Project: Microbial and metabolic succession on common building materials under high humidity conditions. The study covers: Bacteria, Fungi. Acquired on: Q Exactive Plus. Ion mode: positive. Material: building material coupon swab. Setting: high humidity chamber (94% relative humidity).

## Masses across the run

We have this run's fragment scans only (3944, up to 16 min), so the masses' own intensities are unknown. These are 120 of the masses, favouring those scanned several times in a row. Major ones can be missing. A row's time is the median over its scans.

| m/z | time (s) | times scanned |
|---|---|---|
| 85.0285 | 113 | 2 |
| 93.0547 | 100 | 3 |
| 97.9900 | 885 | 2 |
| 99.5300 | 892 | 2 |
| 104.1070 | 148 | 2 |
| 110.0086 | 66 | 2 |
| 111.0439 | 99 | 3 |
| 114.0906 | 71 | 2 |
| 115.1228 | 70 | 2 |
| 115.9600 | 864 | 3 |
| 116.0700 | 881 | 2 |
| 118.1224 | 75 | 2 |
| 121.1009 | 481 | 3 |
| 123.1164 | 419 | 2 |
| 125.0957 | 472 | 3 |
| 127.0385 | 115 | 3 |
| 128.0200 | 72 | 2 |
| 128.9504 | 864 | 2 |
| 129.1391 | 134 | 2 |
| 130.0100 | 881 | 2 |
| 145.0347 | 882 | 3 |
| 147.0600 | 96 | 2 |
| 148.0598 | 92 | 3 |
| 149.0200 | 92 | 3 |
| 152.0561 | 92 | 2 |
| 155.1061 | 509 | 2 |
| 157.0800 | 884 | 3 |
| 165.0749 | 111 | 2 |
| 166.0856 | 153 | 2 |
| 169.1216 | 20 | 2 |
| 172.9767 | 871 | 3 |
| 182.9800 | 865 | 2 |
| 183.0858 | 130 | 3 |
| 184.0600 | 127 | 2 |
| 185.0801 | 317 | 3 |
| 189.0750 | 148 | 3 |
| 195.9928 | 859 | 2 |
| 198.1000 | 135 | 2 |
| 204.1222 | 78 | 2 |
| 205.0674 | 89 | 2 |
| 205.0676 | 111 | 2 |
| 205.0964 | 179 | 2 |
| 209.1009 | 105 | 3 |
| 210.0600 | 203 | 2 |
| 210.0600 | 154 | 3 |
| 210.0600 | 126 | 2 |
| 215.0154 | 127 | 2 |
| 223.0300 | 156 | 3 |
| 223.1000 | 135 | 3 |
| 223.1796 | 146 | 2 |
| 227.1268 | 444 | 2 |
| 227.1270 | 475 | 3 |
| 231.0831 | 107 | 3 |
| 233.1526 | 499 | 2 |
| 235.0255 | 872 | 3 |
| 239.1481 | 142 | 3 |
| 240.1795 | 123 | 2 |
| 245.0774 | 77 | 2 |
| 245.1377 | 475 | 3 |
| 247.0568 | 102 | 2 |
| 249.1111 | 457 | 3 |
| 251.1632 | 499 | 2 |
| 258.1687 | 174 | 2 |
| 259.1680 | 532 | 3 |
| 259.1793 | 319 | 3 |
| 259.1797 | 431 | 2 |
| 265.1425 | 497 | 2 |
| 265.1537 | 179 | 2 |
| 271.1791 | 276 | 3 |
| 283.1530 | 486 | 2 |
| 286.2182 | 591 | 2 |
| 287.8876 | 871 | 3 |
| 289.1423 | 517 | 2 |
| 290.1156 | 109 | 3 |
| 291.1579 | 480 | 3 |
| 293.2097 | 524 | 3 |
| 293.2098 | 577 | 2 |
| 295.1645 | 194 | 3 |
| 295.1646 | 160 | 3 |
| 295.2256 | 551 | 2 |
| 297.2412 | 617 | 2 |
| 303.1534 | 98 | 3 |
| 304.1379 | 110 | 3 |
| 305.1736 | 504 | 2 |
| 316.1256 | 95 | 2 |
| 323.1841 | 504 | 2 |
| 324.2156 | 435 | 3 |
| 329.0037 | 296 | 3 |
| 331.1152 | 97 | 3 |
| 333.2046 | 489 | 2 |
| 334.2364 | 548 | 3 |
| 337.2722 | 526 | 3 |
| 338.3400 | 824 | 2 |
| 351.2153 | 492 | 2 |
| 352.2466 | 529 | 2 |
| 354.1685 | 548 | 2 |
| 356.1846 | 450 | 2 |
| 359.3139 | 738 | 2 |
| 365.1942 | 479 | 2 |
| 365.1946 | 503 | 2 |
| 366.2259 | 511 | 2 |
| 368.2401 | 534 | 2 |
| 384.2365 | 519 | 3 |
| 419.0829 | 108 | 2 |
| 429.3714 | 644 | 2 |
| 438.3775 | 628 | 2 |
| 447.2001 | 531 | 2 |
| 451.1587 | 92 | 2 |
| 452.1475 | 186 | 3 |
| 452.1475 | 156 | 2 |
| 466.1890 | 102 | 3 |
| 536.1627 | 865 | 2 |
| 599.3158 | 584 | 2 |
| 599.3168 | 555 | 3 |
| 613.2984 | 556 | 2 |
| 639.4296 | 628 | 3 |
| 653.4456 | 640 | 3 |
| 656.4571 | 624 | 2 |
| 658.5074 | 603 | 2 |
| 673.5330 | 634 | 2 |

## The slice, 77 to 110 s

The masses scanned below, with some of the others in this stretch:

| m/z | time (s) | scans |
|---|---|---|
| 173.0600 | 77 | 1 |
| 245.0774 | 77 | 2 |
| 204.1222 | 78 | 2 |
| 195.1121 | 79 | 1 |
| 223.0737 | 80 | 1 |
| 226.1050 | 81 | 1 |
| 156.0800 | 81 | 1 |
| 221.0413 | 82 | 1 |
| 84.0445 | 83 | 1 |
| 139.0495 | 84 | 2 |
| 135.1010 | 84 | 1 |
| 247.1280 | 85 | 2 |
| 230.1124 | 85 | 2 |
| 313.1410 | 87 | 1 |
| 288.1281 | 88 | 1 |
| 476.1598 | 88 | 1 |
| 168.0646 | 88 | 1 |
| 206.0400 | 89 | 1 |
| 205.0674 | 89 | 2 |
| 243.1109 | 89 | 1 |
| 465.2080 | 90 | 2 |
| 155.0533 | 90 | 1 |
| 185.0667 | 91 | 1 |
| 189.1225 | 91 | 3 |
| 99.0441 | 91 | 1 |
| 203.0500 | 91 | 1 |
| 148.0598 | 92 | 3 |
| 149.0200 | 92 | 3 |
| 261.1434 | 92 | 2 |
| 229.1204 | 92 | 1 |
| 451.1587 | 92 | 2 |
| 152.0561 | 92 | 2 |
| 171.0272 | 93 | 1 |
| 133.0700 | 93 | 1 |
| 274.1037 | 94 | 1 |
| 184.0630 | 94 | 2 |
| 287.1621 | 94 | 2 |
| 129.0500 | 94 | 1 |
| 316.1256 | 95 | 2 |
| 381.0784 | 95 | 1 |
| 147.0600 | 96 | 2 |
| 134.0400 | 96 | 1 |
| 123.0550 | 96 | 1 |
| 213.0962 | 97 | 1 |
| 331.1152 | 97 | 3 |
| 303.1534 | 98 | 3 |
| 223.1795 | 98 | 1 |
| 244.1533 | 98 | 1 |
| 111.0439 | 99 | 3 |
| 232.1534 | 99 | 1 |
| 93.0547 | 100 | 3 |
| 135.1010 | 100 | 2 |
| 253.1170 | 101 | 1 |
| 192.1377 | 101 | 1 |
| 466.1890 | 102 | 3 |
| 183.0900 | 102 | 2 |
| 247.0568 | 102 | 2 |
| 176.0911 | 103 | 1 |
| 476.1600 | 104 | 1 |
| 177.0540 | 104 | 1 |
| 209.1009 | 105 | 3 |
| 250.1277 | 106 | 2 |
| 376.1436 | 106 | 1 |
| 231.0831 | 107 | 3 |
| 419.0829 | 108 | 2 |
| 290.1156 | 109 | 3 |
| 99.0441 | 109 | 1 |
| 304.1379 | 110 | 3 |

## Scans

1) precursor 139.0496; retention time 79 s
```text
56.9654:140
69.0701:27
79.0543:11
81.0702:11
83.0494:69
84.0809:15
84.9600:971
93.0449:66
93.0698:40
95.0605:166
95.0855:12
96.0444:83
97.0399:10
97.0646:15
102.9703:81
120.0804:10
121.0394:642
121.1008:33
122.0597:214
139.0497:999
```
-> The ion is C6H7N2O2+.

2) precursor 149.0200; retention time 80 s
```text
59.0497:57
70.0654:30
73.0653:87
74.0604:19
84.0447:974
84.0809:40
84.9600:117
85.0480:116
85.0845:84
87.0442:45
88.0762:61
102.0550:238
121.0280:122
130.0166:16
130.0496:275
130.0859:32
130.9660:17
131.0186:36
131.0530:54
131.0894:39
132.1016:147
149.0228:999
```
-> No formula scored well. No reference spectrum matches.

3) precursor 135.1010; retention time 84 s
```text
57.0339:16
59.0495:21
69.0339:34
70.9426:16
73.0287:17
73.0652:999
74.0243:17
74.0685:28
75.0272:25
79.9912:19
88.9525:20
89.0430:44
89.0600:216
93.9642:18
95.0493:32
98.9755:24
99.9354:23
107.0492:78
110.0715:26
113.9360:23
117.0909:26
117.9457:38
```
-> Likely 2-(2-Ethoxyethoxy)ethanol, CCOCCOCCO (C6H14O3, [M+H]+). A better scan would help confirm this.
Possible structures for C6H14O3 [M+H]+ (probability):
- 74% 2-(2-Ethoxyethoxy)ethanol, CCOCCOCCO
- 26% not listed
Peak assignments:
- 73.0652 = C4H9O+ (piece *CCOCC)
- 89.0600 = C4H9O2+

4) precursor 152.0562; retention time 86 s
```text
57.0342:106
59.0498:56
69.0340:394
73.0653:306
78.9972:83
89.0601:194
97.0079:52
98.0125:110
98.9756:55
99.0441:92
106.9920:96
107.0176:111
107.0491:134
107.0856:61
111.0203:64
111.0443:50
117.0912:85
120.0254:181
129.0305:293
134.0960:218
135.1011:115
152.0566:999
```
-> Ion formula probably C5H6N5O+.

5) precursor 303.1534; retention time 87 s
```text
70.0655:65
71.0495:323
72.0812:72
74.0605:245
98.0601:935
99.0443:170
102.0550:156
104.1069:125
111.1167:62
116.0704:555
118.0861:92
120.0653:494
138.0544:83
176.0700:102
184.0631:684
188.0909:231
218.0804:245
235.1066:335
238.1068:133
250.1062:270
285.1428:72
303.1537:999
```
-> The ion is C13H23N2O6+. Likely class: Carboxylic acids and derivatives. A better scan would help confirm this.
Peak assignments:
- 70.0655 = C4H8N+
- 71.0495 = C4H7O+
- 72.0812 = C4H10N+
- 74.0605 = C3H8NO+
- 98.0601 = C5H8NO+
- 99.0443 = C5H7O2+
- 102.0550 = C4H8NO2+
- 104.1069 = C5H14NO+
- 111.1167 = C8H15+
- 116.0704 = C5H10NO2+
- 118.0861 = C5H12NO2+
- 120.0653 = C4H10NO3+
- 138.0544 = C7H8NO2+
- 176.0700 = C10H10NO2+
- 184.0631 = C11H8N2O+•
- 188.0909 = C8H14NO4+
- 218.0804 = C12H12NO3+
- 235.1066 = C12H15N2O3+
- 238.1068 = C12H16NO4+
- 250.1062 = C13H16NO4+
- 285.1428 = C13H21N2O5+
- 303.1537 = C13H23N2O6+ (precursor)

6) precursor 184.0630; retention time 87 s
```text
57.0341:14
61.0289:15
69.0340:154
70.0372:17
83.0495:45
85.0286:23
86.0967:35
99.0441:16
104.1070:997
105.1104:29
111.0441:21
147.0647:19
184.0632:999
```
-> Ion formula probably C5H14NO4S+. Likely class: Organic sulfuric acids and derivatives.
Peak assignments:
- 69.0340 = C4H5O+
- 83.0495 = C5H7O+
- 104.1070 = C5H14NO+
- 184.0632 = C5H14NO4S+ (precursor)

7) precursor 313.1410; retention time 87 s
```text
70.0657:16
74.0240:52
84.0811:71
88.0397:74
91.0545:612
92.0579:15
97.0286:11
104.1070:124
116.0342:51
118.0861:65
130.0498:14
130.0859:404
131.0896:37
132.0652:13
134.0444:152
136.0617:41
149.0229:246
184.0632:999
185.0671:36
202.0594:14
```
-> The ion is C19H21O4+. A better scan would help confirm this. Some main peaks are unassigned, so the spectrum may be mixed.

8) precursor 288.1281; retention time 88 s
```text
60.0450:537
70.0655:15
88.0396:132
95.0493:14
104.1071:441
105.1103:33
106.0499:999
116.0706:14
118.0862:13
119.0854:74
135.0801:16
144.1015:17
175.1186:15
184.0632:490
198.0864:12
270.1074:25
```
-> By mass alone: 119.0854 C9H11+, 106.0499 C3H8NO3+, 104.1071 C5H14NO+, 88.0396 C3H6NO2+, 60.0450 C2H6NO+. No formula scored well. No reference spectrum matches.

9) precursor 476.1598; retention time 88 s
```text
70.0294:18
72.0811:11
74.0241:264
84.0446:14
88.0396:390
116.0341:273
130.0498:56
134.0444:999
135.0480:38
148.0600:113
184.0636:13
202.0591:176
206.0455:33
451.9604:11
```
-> By mass alone: 130.0498 C5H8NO3+, 116.0341 C4H6NO3+, 88.0396 C3H6NO2+, 74.0241 C2H4NO2+. Formula candidates: C24H27N3NaO4S+, score 0.11. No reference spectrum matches.

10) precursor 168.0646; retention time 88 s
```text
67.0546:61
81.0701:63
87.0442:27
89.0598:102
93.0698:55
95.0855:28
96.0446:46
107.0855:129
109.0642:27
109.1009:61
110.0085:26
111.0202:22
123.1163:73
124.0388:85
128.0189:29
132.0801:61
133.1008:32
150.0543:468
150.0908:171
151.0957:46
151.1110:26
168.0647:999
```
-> Ion formula probably C8H10NO3+.
Peak assignments:
- 67.0546 = C5H7+
- 81.0701 = C6H9+
- 87.0442 = C4H7O2+
- 93.0698 = C7H9+
- 96.0446 = C5H6NO+
- 109.0642 = C7H9O+
- 124.0388 = C6H6NO2+
- 150.0543 = C8H8NO2+
- 168.0647 = C8H10NO3+ (precursor)

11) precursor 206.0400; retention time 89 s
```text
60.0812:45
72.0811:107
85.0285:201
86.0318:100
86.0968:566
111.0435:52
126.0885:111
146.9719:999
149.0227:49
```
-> No formula scored well. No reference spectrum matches.

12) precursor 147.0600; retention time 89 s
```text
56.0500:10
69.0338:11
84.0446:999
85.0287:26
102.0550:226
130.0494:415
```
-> By mass alone: 84.0446 C4H6NO+. No formula scored well. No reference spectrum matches.

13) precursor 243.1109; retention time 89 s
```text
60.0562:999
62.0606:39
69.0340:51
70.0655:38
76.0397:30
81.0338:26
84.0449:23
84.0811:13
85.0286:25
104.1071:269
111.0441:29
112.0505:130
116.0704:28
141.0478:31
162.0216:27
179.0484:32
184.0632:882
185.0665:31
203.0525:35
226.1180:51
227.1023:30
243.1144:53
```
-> By mass alone: 104.1071 C5H14NO+, 69.0340 C4H5O+. Formula candidates: C14H15N2O2+, score 0.25. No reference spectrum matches.

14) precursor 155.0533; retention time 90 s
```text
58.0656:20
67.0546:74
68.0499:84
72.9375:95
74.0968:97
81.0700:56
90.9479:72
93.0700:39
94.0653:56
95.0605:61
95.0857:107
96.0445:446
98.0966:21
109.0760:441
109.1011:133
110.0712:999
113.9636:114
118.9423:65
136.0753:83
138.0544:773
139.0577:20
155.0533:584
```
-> Ion formula probably C3H8N4NaO2+. Another ion of the same compound would help confirm this. Some main peaks are unassigned, so the spectrum may be mixed.

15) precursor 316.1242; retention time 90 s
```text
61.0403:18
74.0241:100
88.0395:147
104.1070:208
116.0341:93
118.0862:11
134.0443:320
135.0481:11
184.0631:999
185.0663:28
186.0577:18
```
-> By mass alone: 116.0341 C4H6NO3+, 104.1070 C5H14NO+, 88.0395 C3H6NO2+, 74.0241 C2H4NO2+. No formula scored well. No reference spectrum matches.

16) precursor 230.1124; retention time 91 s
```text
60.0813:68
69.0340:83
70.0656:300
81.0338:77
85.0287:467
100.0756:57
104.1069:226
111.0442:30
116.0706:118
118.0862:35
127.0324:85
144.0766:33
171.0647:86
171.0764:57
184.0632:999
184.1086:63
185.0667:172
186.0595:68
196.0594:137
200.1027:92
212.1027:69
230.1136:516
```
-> The ion is C9H16N3O4+. A better scan would help confirm this.

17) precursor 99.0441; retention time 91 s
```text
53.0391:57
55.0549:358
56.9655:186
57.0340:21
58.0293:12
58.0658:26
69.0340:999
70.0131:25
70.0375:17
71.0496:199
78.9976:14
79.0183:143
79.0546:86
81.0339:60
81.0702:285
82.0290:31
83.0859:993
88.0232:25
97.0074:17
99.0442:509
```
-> The ion is C5H7O2+. Possibly formed in the source.

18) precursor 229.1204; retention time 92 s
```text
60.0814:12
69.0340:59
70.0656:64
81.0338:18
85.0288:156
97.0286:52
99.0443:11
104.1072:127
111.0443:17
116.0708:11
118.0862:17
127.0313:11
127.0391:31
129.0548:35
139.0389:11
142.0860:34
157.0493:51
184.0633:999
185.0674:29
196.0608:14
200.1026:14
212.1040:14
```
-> Precursor loses C2H7N to 184.0633. By mass alone: 104.1072 C5H14NO+, 97.0286 C5H5O2+, 85.0288 C4H5O2+, 70.0656 C4H8N+, 69.0340 C4H5O+. No formula scored well. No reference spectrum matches.

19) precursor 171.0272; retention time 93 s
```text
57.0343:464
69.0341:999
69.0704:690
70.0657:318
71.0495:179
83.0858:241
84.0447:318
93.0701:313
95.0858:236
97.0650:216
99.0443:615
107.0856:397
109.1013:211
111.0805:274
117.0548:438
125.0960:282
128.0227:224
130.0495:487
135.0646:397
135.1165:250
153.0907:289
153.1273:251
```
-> Precursor loses HNCO to 128.0227. By mass alone: 99.0443 C5H7O2+, 71.0495 C4H7O+, 69.0341 C4H5O+. No formula scored well. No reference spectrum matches.

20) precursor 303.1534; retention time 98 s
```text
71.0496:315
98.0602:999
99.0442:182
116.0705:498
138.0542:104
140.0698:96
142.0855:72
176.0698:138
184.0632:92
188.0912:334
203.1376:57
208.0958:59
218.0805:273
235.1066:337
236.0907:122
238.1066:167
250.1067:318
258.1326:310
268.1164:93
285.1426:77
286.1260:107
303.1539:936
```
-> The ion is C13H23N2O6+. Likely class: Carboxylic acids and derivatives.
Peak assignments:
- 71.0496 = C4H7O+
- 98.0602 = C5H8NO+
- 99.0442 = C5H7O2+
- 116.0705 = C5H10NO2+
- 138.0542 = C7H8NO2+
- 140.0698 = C7H10NO2+
- 142.0855 = C7H12NO2+
- 176.0698 = C10H10NO2+
- 188.0912 = C8H14NO4+
- 203.1376 = C9H19N2O3+
- 208.0958 = C11H14NO3+
- 218.0805 = C12H12NO3+
- 235.1066 = C12H15N2O3+
- 236.0907 = C12H14NO4+
- 238.1066 = C12H16NO4+
- 250.1067 = C13H16NO4+
- 258.1326 = C12H20NO5+
- 268.1164 = C13H18NO5+
- 285.1426 = C13H21N2O5+
- 303.1539 = C13H23N2O6+ (precursor)

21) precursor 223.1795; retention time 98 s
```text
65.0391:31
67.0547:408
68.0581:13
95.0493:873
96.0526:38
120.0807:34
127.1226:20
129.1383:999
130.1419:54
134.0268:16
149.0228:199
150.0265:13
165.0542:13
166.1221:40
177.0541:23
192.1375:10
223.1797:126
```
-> The ion is C13H23N2O+.
Peak assignments:
- 67.0547 = C5H7+
- 95.0493 = C6H7O+
- 129.1383 = C7H17N2+
- 223.1797 = C13H23N2O+ (precursor)

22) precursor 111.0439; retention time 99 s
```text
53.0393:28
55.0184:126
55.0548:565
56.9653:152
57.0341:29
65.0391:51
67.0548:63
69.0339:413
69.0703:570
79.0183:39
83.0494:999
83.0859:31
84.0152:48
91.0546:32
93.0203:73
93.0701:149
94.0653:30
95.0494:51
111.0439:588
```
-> The ion is C6H7O2+. Possibly formed in the source.
Peak assignments:
- 55.0184 = C3H3O+
- 55.0548 = C4H7+
- 65.0391 = C5H5+
- 67.0548 = C5H7+
- 69.0339 = C4H5O+
- 83.0494 = C5H7O+
- 111.0439 = C6H7O2+ (precursor)

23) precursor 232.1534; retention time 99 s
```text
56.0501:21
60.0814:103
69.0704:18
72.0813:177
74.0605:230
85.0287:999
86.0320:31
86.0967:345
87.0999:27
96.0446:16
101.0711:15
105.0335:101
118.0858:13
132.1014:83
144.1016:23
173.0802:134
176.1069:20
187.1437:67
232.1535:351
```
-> CAR 4:0, C11H21NO4, [M+H]+; acylcarnitine by its class-specific fragments.
Peak assignments:
- 60.0814 = C3H10N+
- 72.0813 = C4H10N+
- 74.0605 = C3H8NO+
- 85.0287 = C4H5O2+
- 86.0967 = C5H12N+
- 105.0335 = C7H5O+
- 132.1014 = C6H14NO2+
- 173.0802 = C8H13O4+
- 232.1535 = C11H22NO4+ (precursor)

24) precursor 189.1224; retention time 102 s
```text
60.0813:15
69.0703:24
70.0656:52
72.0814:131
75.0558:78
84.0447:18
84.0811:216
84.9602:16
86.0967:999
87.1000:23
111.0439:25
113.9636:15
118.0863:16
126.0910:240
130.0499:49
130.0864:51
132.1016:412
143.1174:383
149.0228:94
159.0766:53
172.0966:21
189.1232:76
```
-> C8H17N2O3+; most likely C8H16N2O3 as [M+H]+. No structure assigned.
Possible structures for C8H16N2O3 [M+H]+ (probability):
- 15% Gly-Ile, CCC(C)C(NC(=O)CN)C(=O)O
- 12% Gly-Leu, CC(C)CC(NC(=O)CN)C(=O)O
- 73% not listed
Peak assignments:
- 70.0656 = C4H8N+
- 72.0814 = C4H10N+
- 75.0558 = C2H7N2O+
- 84.0811 = C5H10N+
- 86.0967 = C5H12N+
- 126.0910 = C7H12NO+
- 130.0499 = C5H8NO3+
- 130.0864 = C6H12NO2+
- 132.1016 = C6H14NO2+
- 143.1174 = C7H15N2O+
- 159.0766 = C6H11N2O3+
- 189.1232 = C8H17N2O3+ (precursor)

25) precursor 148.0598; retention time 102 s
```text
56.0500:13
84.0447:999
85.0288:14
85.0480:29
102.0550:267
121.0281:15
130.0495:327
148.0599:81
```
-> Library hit: glutamic acid; C5H9NO4; [M+H]+; NC(CCC(=O)O)C(=O)O.
Peak assignments:
- 56.0500 = C3H6N+
- 84.0447 = C4H6NO+
- 85.0288 = C4H5O2+
- 102.0550 = C4H8NO2+
- 130.0495 = C5H8NO3+
- 148.0599 = C5H10NO4+ (precursor)

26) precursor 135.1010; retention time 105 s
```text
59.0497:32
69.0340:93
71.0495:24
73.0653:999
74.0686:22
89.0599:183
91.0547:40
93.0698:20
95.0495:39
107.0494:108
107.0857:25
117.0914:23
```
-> The ion is C6H15O3+. Likely class: Organooxygen compounds. Possibly formed in the source.
Peak assignments:
- 69.0340 = C4H5O+
- 73.0653 = C4H9O+
- 89.0599 = C4H9O2+

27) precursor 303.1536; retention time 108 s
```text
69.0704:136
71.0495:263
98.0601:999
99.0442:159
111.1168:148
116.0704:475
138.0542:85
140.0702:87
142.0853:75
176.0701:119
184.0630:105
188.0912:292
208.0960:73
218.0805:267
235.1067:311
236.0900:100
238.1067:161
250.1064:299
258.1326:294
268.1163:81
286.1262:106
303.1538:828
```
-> The ion is C13H23N2O6+. Likely class: Carboxylic acids and derivatives.
Peak assignments:
- 69.0704 = C5H9+
- 71.0495 = C4H7O+
- 98.0601 = C5H8NO+
- 99.0442 = C5H7O2+
- 111.1168 = C8H15+
- 116.0704 = C5H10NO2+
- 138.0542 = C7H8NO2+
- 140.0702 = C7H10NO2+
- 142.0853 = C7H12NO2+
- 176.0701 = C10H10NO2+
- 184.0630 = C11H8N2O+•
- 188.0912 = C8H14NO4+
- 208.0960 = C11H14NO3+
- 218.0805 = C12H12NO3+
- 235.1067 = C12H15N2O3+
- 236.0900 = C12H14NO4+
- 238.1067 = C12H16NO4+
- 250.1064 = C13H16NO4+
- 258.1326 = C12H20NO5+
- 268.1163 = C13H18NO5+
- 303.1538 = C13H23N2O6+ (precursor)

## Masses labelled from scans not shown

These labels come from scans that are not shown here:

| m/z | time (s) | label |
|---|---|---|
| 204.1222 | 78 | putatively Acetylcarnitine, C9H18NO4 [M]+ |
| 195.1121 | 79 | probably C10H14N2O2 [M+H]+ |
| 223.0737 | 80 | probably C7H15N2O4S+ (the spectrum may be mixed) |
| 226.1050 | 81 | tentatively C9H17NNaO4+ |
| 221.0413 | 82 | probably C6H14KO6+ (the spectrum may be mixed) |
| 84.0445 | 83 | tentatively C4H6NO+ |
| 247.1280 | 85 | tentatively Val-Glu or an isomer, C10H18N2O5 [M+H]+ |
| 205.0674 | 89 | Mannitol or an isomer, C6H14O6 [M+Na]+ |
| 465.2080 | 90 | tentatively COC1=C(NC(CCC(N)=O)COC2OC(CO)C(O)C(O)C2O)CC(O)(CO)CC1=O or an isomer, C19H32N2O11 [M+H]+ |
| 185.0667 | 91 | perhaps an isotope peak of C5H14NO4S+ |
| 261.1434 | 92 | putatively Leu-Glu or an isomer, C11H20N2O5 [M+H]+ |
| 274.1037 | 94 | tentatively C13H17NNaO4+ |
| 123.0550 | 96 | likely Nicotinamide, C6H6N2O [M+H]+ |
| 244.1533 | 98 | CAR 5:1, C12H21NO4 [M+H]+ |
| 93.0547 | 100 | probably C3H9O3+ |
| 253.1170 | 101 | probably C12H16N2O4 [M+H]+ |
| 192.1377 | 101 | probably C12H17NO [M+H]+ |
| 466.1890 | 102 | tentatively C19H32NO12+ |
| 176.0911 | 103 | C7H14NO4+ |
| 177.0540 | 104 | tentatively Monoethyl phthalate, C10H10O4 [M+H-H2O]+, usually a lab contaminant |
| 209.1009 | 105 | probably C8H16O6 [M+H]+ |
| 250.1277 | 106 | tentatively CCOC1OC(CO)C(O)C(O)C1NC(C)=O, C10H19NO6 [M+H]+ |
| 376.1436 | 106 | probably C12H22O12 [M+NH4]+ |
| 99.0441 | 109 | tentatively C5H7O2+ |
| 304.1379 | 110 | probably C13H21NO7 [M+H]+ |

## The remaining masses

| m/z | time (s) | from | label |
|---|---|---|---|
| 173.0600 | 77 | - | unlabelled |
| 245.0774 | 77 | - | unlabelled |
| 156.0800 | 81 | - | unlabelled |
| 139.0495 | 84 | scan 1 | probably C6H7N2O2+ |
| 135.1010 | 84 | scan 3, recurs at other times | likely 2-(2-Ethoxyethoxy)ethanol, C6H14O3 [M+H]+, usually a lab contaminant (perhaps background, or a peak's tail) |
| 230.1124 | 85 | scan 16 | probably C9H16N3O4+ |
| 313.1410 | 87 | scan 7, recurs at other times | probably C19H21O4+ (the spectrum may be mixed) (perhaps background, or a peak's tail) |
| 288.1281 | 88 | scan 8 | unlabelled |
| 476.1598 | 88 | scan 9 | unlabelled |
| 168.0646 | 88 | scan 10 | tentatively C8H10NO3+ |
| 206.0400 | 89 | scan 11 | unlabelled |
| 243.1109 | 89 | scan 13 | unlabelled |
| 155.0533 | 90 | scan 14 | tentatively C3H8N4NaO2+ (the spectrum may be mixed) |
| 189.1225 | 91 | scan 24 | probably C8H16N2O3 [M+H]+ |
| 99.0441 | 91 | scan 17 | probably C5H7O2+ |
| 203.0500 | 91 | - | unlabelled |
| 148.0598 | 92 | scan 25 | putatively glutamic acid, C5H9NO4 [M+H]+ |
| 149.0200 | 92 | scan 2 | unlabelled |
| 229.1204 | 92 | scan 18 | unlabelled |
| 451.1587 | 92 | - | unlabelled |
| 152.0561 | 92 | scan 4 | tentatively C5H6N5O+ |
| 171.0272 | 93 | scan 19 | unlabelled |
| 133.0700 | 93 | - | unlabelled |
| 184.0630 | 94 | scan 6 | tentatively C5H14NO4S+ |
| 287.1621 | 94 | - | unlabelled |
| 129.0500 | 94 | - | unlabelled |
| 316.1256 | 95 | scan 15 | unlabelled |
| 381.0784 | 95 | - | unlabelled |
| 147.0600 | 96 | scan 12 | unlabelled |
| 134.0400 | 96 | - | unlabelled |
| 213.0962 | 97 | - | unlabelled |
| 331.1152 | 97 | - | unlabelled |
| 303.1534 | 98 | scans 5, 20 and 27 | probably C13H23N2O6+ |
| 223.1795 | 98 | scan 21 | C13H23N2O+ |
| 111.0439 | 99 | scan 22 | C6H7O2+ |
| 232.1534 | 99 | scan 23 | CAR 4:0, C11H21NO4 [M+H]+ |
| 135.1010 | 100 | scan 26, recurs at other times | C6H15O3+ (perhaps background, or a peak's tail) |
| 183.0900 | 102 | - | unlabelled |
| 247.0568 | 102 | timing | probably [M+K]+ of the molecule that gives 209.1009 (C8H16O6) |
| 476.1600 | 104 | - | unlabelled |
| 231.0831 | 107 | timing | probably [M+Na]+ of the molecule that gives 209.1009 (C8H16O6) |
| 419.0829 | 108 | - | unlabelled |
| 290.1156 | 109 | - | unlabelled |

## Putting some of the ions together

- At 105 s, 3 masses probably come from one molecule, C8H16O6: 209.1009 [M+H]+, 231.0831 [M+Na]+ and 247.0568 [M+K]+.